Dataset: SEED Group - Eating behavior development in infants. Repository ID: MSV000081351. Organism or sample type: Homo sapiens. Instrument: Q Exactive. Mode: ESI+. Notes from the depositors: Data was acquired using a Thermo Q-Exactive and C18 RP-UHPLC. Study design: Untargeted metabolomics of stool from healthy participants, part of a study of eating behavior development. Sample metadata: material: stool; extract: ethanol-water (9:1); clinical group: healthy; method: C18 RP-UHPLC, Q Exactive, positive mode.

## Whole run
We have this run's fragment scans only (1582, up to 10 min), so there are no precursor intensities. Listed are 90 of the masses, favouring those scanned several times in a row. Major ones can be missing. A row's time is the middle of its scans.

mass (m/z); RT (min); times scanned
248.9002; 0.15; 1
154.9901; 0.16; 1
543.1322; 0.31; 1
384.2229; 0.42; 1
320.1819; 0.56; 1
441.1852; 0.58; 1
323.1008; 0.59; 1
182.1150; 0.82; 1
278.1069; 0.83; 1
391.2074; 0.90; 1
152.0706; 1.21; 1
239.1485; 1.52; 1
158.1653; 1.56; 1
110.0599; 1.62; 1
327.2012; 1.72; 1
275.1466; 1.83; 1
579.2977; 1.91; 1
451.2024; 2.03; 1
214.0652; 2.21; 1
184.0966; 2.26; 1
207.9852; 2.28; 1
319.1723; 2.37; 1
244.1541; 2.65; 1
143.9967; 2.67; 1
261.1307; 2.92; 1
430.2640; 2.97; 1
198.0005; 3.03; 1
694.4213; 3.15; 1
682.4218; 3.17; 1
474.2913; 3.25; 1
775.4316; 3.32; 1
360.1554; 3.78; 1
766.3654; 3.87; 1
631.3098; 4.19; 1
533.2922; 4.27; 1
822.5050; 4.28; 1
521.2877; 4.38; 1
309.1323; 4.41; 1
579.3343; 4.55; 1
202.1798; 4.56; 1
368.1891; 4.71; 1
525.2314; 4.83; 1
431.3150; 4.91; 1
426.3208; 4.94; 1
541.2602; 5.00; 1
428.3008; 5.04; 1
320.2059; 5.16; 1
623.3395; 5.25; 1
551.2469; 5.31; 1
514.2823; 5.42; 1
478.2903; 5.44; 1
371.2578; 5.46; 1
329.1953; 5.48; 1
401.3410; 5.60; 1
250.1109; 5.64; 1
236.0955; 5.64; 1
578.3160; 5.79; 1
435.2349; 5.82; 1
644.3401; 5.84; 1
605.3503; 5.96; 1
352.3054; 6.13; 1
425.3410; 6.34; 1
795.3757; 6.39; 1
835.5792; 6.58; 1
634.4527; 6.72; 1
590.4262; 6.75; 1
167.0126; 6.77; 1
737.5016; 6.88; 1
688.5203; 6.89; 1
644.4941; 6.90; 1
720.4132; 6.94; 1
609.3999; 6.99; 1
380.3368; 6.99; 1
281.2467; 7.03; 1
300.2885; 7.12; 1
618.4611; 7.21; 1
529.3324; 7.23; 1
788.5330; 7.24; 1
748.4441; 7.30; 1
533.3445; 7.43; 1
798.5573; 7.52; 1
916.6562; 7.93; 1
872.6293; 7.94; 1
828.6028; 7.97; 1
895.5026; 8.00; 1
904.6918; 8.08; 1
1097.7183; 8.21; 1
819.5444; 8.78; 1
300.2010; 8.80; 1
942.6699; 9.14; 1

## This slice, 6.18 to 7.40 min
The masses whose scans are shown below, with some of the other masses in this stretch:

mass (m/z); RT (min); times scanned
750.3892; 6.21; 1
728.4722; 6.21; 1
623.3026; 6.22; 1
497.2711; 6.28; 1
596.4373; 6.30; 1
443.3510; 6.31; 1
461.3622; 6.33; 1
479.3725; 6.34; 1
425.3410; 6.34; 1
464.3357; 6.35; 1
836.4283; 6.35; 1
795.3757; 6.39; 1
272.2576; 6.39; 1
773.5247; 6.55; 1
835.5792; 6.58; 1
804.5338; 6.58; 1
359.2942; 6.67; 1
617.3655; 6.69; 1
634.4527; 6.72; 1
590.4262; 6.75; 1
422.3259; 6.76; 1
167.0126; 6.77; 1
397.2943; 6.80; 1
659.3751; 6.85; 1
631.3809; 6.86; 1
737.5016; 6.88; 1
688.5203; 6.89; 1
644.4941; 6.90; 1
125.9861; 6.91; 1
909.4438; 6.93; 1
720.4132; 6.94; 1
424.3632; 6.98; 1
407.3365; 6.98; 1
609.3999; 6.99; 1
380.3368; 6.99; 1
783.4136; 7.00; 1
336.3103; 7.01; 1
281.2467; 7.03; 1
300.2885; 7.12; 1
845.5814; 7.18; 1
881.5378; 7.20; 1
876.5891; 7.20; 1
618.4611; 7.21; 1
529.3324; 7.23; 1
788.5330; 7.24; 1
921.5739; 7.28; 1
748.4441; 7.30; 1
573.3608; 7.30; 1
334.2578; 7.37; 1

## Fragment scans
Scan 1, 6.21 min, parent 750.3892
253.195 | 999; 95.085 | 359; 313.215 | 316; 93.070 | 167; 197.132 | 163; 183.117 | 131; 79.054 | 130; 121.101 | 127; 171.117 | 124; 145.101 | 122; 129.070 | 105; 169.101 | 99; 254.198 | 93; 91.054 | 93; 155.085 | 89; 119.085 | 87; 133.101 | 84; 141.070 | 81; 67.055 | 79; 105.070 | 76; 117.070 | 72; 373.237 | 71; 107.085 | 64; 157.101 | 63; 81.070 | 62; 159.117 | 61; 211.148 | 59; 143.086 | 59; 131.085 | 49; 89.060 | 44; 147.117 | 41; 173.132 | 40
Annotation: Candidate ion formulas, none certain: C35H60NO16+ 0.50. If right, neutral C35H56O16, [M+NH4]+. Under C35H60NO16+: peaks explained: 373.237 C23H33O4+, 313.215 C21H29O2+, 253.195 C19H25+, 211.148 C16H19+, 197.132 C15H17+, 183.117 C14H15+, 173.132 C13H17+, 171.117 C13H15+, 169.101 C13H13+, 159.117 C12H15+, 157.101 C12H13+, 155.085 C12H11+, 147.117 C11H15+, 145.101 C11H13+, 143.086 C11H11+, 141.070 C11H9+, 131.085 C10H11+, 129.070 C10H9+, 121.101 C9H13+, 119.085 C9H11+, 117.070 C9H9+, 107.085 C8H11+, 105.070 C8H9+, 95.085 C7H11+, 93.070 C7H9+, 91.054 C7H7+, 89.060 C4H9O2+, 81.070 C6H9+, 79.054 C6H7+, 67.055 C5H7+. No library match.

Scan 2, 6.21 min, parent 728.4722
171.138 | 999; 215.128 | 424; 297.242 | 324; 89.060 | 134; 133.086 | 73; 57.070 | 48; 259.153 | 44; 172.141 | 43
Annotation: Small ions: 89.060 C4H9O2+. Candidate ion formulas, none certain: C42H66NO9+ 0.37. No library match.

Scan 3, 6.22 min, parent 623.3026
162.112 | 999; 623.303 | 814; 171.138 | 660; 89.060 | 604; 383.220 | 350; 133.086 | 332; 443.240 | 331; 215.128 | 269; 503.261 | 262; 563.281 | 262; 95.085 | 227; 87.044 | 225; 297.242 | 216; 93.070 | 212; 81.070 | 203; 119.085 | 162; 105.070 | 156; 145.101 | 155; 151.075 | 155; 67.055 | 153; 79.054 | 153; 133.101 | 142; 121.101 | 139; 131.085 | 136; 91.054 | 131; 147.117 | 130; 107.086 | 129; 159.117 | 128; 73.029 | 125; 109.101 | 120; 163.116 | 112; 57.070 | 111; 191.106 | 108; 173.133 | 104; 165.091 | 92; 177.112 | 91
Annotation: Mass differences fit C2H4O2 to 563.281, C6H12O6 to 443.240. Small ions: 173.133 C13H17+, 159.117 C12H15+, 147.117 C11H15+, 145.101 C11H13+, 131.085 C10H11+, 121.101 C9H13+, 119.085 C9H11+, 109.101 C8H13+, 107.086 C8H11+, 105.070 C8H9+, 95.085 C7H11+, 93.070 C7H9+, 91.054 C7H7+, 89.060 C4H9O2+, 87.044 C4H7O2+, 81.070 C6H9+, 79.054 C6H7+, 73.029 C3H5O2+, 67.055 C5H7+, 57.070 C4H9+. No formula scored well. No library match.

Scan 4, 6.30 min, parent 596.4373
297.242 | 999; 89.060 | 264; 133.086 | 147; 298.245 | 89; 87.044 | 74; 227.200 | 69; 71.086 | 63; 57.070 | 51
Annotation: Ion C30H62NO10+, likely [M+NH4]+ of C30H58O10; structure open. Estimated probability 0.96.
Peak assignments: 57.070: C4H9+ | 71.086: C5H11+ | 87.044: C4H7O2+ | 89.060: C4H9O2+ | 227.200: C14H27O2+ | 297.242: C18H33O3+

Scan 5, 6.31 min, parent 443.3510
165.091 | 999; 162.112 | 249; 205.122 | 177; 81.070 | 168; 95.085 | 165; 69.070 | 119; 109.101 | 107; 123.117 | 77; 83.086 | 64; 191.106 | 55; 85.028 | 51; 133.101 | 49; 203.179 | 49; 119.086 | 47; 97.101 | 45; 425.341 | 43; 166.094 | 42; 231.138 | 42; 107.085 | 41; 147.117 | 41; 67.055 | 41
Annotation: The ion is C29H47O3+. Estimated probability 1.00. Class: Prenol lipids.
Peak assignments: 67.055: C5H7+ | 69.070: C5H9+ | 81.070: C6H9+ | 83.086: C6H11+ | 85.028: C4H5O2+ | 95.085: C7H11+ | 97.101: C7H13+ | 107.085: C8H11+ | 109.101: C8H13+ | 119.086: C9H11+ | 123.117: C9H15+ | 147.117: C11H15+ | 165.091: C10H13O2+ | 191.106: C12H15O2+ | 203.179: C15H23+ | 205.122: C13H17O2+ | 231.138: C15H19O2+ | 425.341: C29H45O2+ (H2O lost)

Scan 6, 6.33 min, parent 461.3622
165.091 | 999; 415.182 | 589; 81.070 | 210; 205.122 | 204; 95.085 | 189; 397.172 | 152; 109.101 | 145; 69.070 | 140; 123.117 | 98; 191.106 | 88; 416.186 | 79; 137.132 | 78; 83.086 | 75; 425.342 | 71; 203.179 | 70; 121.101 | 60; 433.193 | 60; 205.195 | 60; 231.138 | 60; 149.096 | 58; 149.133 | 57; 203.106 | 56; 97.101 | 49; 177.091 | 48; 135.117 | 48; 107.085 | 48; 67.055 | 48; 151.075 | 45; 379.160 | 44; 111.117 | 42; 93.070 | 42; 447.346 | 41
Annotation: [M+H]+ of C29H48O4; a weak lead is 13'-carboxy-alpha-tocopherol, Cc1c(C)c2c(c(C)c1O)CCC(C)(CCCC(C)CCCC(C)CCCC(C)C(=O)O)O2 or something close to it. Estimated probability 0.51. Class: Prenol lipids.
Ranked candidates for C29H48O4 [M+H]+: 0.31 13'-carboxy-alpha-tocopherol, Cc1c(C)c2c(c(C)c1O)CCC(C)(CCCC(C)CCCC(C)CCCC(C)C(=O)O)O2 | 0.69 none of these
Peak assignments: 67.055: C5H7+ | 69.070: C5H9+ | 81.070: C6H9+ | 83.086: C6H11+ | 93.070: C7H9+ | 95.085: C7H11+ | 97.101: C7H13+ | 107.085: C8H11+ | 109.101: C8H13+ | 111.117: C8H15+ | 121.101: C9H13+ | 123.117: C9H15+ | 135.117: C10H15+ | 137.132: C10H17+ | 149.096: C10H13O+ | 149.133: C11H17+ | 151.075: C9H11O2+ | 165.091: C10H13O2+ | 177.091: C11H13O2+ | 191.106: C12H15O2+ | 203.106: C13H15O2+ | 203.179: C15H23+ | 205.122: C13H17O2+ | 205.195: C15H25+ | 231.138: C15H19O2+ | 425.342: C29H45O2+ (2 H2O lost) | 447.346: C28H47O4+ (CH2 lost)

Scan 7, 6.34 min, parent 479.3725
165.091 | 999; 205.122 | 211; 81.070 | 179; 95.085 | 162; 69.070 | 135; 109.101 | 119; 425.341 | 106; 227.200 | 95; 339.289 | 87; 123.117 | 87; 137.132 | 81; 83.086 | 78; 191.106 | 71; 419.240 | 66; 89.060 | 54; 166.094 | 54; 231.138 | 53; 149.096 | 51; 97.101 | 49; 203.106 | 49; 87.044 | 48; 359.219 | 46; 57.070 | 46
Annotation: Ion C29H51O5+, likely [M+H]+ of C29H50O5; structure open. Estimated probability 0.95. Class: Prenol lipids.
Peak assignments: 57.070: C4H9+ | 69.070: C5H9+ | 81.070: C6H9+ | 83.086: C6H11+ | 87.044: C4H7O2+ | 95.085: C7H11+ | 97.101: C7H13+ | 109.101: C8H13+ | 123.117: C9H15+ | 137.132: C10H17+ | 149.096: C10H13O+ | 165.091: C10H13O2+ | 191.106: C12H15O2+ | 203.106: C13H15O2+ | 205.122: C13H17O2+ | 227.200: C14H27O2+ | 231.138: C15H19O2+ | 339.289: C21H39O3+ | 425.341: C29H45O2+ (3 H2O lost)

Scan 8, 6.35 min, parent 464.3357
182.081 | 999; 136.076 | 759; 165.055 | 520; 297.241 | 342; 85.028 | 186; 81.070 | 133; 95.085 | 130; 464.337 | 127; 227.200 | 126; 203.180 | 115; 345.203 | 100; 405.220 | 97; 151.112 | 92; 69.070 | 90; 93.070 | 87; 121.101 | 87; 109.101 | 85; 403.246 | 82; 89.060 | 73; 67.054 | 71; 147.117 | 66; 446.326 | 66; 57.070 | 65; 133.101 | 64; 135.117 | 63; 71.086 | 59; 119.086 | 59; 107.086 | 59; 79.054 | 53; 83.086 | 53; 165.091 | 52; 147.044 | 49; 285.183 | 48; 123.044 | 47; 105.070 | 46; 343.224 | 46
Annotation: Ion C27H46NO5+, likely [M+H]+ of C27H45NO5; structure open. Estimated probability 0.90. Class: Carboxylic acids and derivatives.
Peak assignments: 57.070: C4H9+ | 67.054: C5H7+ | 69.070: C5H9+ | 71.086: C5H11+ | 79.054: C6H7+ | 81.070: C6H9+ | 83.086: C6H11+ | 85.028: C4H5O2+ | 93.070: C7H9+ | 95.085: C7H11+ | 105.070: C8H9+ | 107.086: C8H11+ | 109.101: C8H13+ | 119.086: C9H11+ | 121.101: C9H13+ | 123.044: C7H7O2+ | 135.117: C10H15+ | 136.076: C8H10NO+ | 147.044: C9H7O2+ | 147.117: C11H15+ | 151.112: C10H15O+ | 165.055: C9H9O3+ | 165.091: C10H13O2+ | 182.081: C9H12NO3+ | 203.180: C15H23+ | 227.200: C14H27O2+ | 297.241: C18H33O3+ | 446.326: C27H44NO4+ (H2O lost) | 464.337: C27H46NO5+ precursor

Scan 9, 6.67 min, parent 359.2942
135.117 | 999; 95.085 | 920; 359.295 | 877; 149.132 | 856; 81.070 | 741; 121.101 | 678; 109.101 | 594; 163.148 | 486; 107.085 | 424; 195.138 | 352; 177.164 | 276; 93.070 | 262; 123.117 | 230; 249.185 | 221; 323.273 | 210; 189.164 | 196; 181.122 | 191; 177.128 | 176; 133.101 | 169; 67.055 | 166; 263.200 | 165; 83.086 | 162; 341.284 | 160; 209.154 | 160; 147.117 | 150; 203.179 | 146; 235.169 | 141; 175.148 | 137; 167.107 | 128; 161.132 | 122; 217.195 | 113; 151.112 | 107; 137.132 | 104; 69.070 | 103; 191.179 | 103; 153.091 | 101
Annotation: The ion is C24H39O2+. Estimated probability 1.00. Class: Steroids and steroid derivatives.
Peak assignments: 67.055: C5H7+ | 69.070: C5H9+ | 81.070: C6H9+ | 83.086: C6H11+ | 93.070: C7H9+ | 95.085: C7H11+ | 107.085: C8H11+ | 109.101: C8H13+ | 121.101: C9H13+ | 123.117: C9H15+ | 135.117: C10H15+ | 137.132: C10H17+ | 147.117: C11H15+ | 149.132: C11H17+ | 151.112: C10H15O+ | 153.091: C9H13O2+ | 161.132: C12H17+ | 163.148: C12H19+ | 167.107: C10H15O2+ | 175.148: C13H19+ | 177.128: C12H17O+ | 177.164: C13H21+ | 181.122: C11H17O2+ | 189.164: C14H21+ | 191.179: C14H23+ | 195.138: C12H19O2+ | 203.179: C15H23+ | 209.154: C13H21O2+ | 217.195: C16H25+ | 235.169: C15H23O2+ | 249.185: C16H25O2+ | 263.200: C17H27O2+ (C7H12 lost) | 323.273: C24H35+ (2 H2O lost) | 341.284: C24H37O+ (H2O lost) | 359.295: C24H39O2+ precursor

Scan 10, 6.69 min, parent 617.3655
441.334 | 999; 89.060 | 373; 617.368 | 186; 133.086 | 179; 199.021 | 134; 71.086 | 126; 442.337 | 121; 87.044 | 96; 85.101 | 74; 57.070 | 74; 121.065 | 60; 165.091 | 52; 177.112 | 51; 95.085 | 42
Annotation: Ion C33H54NaO9+, likely [M+Na]+ of C33H54O9; structure open. Estimated probability 0.98.
Peak assignments: 57.070: C4H9+ | 71.086: C5H11+ | 85.101: C6H13+ | 87.044: C4H7O2+ | 95.085: C7H11+ | 121.065: C8H9O+ | 165.091: C10H13O2+ | 199.021: C6H8NaO6+ | 441.334: C27H46NaO3+ | 617.368: C33H54NaO9+ precursor

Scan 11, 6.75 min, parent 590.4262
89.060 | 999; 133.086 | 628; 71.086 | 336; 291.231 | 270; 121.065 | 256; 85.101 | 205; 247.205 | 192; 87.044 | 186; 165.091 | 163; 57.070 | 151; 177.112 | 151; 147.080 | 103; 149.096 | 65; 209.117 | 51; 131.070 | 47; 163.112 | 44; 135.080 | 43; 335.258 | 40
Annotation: [M+NH4]+ of C31H56O9; a weak lead is CCCCCCCCCc1ccc(OCCOCCOCCOCCOCCOCCOCCOCCO)cc1 or something close to it. Estimated probability 0.52. Class: Phenol ethers.
Ranked candidates for C31H56O9 [M+NH4]+: 0.30 CCCCCCCCCc1ccc(OCCOCCOCCOCCOCCOCCOCCOCCO)cc1 | 0.20 CCCCCCC(C)(C)c1ccc(OCCOCCOCCOCCOCCOCCOCCOCCO)cc1 | 0.50 none of these
Peak assignments: 57.070: C4H9+ | 71.086: C5H11+ | 85.101: C6H13+ | 87.044: C4H7O2+ | 121.065: C8H9O+ | 131.070: C6H11O3+ | 135.080: C9H11O+ | 147.080: C10H11O+ | 149.096: C10H13O+ | 163.112: C11H15O+ | 165.091: C10H13O2+ | 209.117: C12H17O3+ | 247.205: C17H27O+ | 291.231: C19H31O2+

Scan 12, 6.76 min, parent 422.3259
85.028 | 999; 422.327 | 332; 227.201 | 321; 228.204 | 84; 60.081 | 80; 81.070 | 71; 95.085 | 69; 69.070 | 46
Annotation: [M+H]+ of CAR 18:3, C25H43NO4 (rule-based lipid annotation). Double-bond position and branching are not determined.
Peak assignments: 60.081: C3H10N+ | 69.070: C5H9+ | 81.070: C6H9+ | 85.028: C4H5O2+ | 95.085: C7H11+ | 227.201: C14H27O2+ | 422.327: C25H44NO4+ precursor

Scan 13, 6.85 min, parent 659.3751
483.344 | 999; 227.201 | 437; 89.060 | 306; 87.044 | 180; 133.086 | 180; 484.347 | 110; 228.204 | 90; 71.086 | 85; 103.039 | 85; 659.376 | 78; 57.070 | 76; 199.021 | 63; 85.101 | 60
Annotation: Ion C35H56NaO10+, likely [M+Na]+ of C35H56O10; structure open. Estimated probability 0.78.
Peak assignments: 57.070: C4H9+ | 71.086: C5H11+ | 85.101: C6H13+ | 87.044: C4H7O2+ | 103.039: C4H7O3+ | 199.021: C6H8NaO6+ | 227.201: C14H27O2+ | 483.344: C29H48NaO4+ | 659.376: C35H56NaO10+ precursor

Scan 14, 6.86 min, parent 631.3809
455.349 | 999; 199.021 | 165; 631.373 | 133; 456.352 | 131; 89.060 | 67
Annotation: Ion C34H56NaO9+, likely [M+Na]+ of C34H56O9; structure open. Estimated probability 0.82.
Peak assignments: 199.021: C6H8NaO6+ | 455.349: C28H48NaO3+

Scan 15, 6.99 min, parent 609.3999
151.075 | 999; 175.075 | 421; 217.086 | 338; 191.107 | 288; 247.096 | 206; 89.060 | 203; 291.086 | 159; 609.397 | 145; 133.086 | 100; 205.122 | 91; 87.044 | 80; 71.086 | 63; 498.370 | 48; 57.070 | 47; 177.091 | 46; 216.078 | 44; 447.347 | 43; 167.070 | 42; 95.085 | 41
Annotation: Ion C34H57O9+, likely [M+H]+ of C34H56O9; structure open. Estimated probability 0.87. Class: Prenol lipids.
Peak assignments: 57.070: C4H9+ | 71.086: C5H11+ | 87.044: C4H7O2+ | 95.085: C7H11+ | 151.075: C9H11O2+ | 167.070: C9H11O3+ | 175.075: C11H11O2+ | 177.091: C11H13O2+ | 191.107: C12H15O2+ | 205.122: C13H17O2+ | 217.086: C13H13O3+ | 247.096: C14H15O4+ | 291.086: C15H15O6+ | 447.347: C28H47O4+ | 609.397: C34H57O9+ precursor

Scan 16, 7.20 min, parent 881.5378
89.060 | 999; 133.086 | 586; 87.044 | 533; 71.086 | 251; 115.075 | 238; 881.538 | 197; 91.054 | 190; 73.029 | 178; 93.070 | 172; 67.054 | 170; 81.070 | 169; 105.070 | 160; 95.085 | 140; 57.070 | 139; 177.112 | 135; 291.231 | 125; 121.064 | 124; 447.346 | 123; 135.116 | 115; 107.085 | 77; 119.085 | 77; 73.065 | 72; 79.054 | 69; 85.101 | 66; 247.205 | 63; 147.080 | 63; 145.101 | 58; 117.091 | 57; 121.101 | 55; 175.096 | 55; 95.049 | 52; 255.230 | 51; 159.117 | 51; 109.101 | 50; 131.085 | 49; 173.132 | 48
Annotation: Small ions: 159.117 C12H15+, 145.101 C11H13+, 135.116 C10H15+, 121.101 C9H13+, 119.085 C9H11+, 109.101 C8H13+, 107.085 C8H11+, 105.070 C8H9+, 95.085 C7H11+, 93.070 C7H9+, 91.054 C7H7+, 89.060 C4H9O2+, 87.044 C4H7O2+, 85.101 C6H13+, 81.070 C6H9+, 79.054 C6H7+, 73.065 C4H9O+, 73.029 C3H5O2+, 71.086 C5H11+, 67.054 C5H7+, 57.070 C4H9+. No formula scored well. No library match.

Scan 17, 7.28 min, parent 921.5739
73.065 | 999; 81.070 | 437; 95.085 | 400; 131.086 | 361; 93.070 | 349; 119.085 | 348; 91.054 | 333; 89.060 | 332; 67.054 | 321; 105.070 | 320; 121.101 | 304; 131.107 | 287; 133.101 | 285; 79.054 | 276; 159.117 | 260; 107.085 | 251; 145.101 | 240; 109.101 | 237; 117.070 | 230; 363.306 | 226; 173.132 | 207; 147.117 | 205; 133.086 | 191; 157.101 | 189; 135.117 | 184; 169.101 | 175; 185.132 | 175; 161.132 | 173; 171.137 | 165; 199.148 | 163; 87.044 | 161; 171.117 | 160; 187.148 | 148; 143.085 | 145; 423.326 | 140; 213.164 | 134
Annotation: Tentative composition C45H86NaO17+. Another ion of the same compound would help confirm this. Estimated probability 0.72.
Peak assignments: 67.054: C5H7+ | 73.065: C4H9O+ | 79.054: C6H7+ | 81.070: C6H9+ | 87.044: C4H7O2+ | 89.060: C4H9O2+ | 91.054: C7H7+ | 93.070: C7H9+ | 95.085: C7H11+ | 105.070: C8H9+ | 107.085: C8H11+ | 109.101: C8H13+ | 117.070: C9H9+ | 119.085: C9H11+ | 121.101: C9H13+ | 131.086: C10H11+ | 131.107: C7H15O2+ | 135.117: C10H15+ | 143.085: C11H11+ | 145.101: C11H13+ | 147.117: C11H15+ | 157.101: C12H13+ | 159.117: C12H15+ | 161.132: C12H17+ | 169.101: C13H13+ | 171.117: C13H15+ | 171.137: C10H19O2+ | 173.132: C13H17+ | 185.132: C14H17+ | 187.148: C14H19+ | 199.148: C15H19+ | 213.164: C16H21+ | 363.306: C27H39+ | 423.326: C29H43O2+

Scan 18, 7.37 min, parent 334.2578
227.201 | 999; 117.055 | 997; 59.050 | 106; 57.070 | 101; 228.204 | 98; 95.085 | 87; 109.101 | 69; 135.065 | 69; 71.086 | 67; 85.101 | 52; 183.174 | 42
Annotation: Ion C17H36NO5+, likely [M+NH4]+ of C17H32O5; structure open. Estimated probability 1.00. Class: Fatty Acyls.
Ranked candidates for C17H32O5 [M+NH4]+: 0.21 2-(2-methoxy-2-oxoethoxy)ethyl dodecanoate, CCCCCCCCCCCC(=O)OCCOCC(=O)OC | 0.79 none of these
Peak assignments: 57.070: C4H9+ | 59.050: C3H7O+ | 71.086: C5H11+ | 85.101: C6H13+ | 95.085: C7H11+ | 109.101: C8H13+ | 117.055: C5H9O3+ | 135.065: C5H11O4+ | 183.174: C12H23O+ | 227.201: C14H27O2+

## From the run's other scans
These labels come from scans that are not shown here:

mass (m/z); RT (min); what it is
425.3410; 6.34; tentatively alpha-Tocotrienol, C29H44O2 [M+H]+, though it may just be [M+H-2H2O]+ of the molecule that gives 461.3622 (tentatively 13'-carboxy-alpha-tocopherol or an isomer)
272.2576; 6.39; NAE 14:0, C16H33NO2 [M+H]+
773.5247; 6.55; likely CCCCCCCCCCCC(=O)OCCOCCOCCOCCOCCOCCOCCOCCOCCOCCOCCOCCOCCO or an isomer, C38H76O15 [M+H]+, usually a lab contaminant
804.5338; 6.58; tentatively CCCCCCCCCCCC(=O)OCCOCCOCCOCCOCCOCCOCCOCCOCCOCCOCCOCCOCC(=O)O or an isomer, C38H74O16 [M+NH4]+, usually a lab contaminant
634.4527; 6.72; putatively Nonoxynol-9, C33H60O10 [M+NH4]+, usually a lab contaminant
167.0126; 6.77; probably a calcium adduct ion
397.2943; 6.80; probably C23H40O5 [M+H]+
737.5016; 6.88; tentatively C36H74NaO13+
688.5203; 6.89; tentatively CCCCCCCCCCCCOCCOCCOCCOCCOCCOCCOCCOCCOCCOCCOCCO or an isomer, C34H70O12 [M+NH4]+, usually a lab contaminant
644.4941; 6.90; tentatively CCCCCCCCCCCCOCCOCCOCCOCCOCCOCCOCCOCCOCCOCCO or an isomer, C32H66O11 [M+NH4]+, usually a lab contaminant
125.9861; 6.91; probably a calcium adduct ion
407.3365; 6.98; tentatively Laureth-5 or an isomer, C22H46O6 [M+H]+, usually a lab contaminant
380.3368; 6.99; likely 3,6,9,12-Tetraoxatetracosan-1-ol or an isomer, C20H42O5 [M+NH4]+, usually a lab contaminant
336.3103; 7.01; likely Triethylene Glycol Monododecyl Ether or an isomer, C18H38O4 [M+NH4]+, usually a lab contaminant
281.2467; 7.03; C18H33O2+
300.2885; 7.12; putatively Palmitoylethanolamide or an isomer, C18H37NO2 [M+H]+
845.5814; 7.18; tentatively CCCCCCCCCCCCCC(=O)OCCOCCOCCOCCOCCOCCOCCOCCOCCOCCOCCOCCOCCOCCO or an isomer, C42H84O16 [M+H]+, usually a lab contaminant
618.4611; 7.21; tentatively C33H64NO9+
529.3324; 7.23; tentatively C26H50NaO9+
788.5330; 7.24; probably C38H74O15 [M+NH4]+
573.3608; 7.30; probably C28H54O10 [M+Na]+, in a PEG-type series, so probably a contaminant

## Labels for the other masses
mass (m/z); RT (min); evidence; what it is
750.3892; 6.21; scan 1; no label
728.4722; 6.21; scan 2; no label
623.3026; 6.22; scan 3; no label
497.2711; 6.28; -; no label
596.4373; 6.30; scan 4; probably C30H58O10 [M+NH4]+
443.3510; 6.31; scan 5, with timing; probably [M+H-H2O]+ of the molecule that gives 461.3622 (tentatively 13'-carboxy-alpha-tocopherol or an isomer)
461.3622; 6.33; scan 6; tentatively 13'-carboxy-alpha-tocopherol or an isomer, C29H48O4 [M+H]+
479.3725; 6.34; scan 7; probably C29H50O5 [M+H]+
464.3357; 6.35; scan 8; probably C27H45NO5 [M+H]+
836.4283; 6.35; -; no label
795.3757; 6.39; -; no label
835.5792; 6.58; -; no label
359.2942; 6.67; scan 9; C24H39O2+
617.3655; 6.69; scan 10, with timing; probably C33H54O9 [M+Na]+, though it may just be [M+2Na-H]+ of the molecule that gives 590.4262 (tentatively CCCCCCCCCc1ccc(OCCOCCOCCOCCOCCOCCOCCOCCO)cc1 or an isomer), usually a lab contaminant
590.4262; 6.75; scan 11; tentatively CCCCCCCCCc1ccc(OCCOCCOCCOCCOCCOCCOCCOCCO)cc1 or an isomer, C31H56O9 [M+NH4]+, usually a lab contaminant
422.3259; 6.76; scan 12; CAR 18:3, C25H43NO4 [M+H]+
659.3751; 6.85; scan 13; probably C35H56O10 [M+Na]+
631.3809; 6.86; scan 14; probably C34H56O9 [M+Na]+
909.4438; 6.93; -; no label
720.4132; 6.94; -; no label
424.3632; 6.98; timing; probably [M+NH4]+ of the molecule that gives 407.3365 (tentatively Laureth-5 or an isomer), usually a lab contaminant
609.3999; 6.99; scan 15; probably C34H56O9 [M+H]+
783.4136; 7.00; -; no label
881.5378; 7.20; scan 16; no label
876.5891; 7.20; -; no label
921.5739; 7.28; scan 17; tentatively C45H86NaO17+
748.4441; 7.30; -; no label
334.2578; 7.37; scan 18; probably C17H32O5 [M+NH4]+

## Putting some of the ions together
- At 6.33 min, 2 masses probably come from one molecule, tentatively 13'-carboxy-alpha-tocopherol or an isomer (C29H48O4): 461.3622 [M+H]+ and 443.3510 [M+H-H2O]+.
- At 6.98 min, 2 masses probably come from one molecule, tentatively Laureth-5 or an isomer (C22H46O6), usually a lab contaminant: 407.3365 [M+H]+ and 424.3632 [M+NH4]+.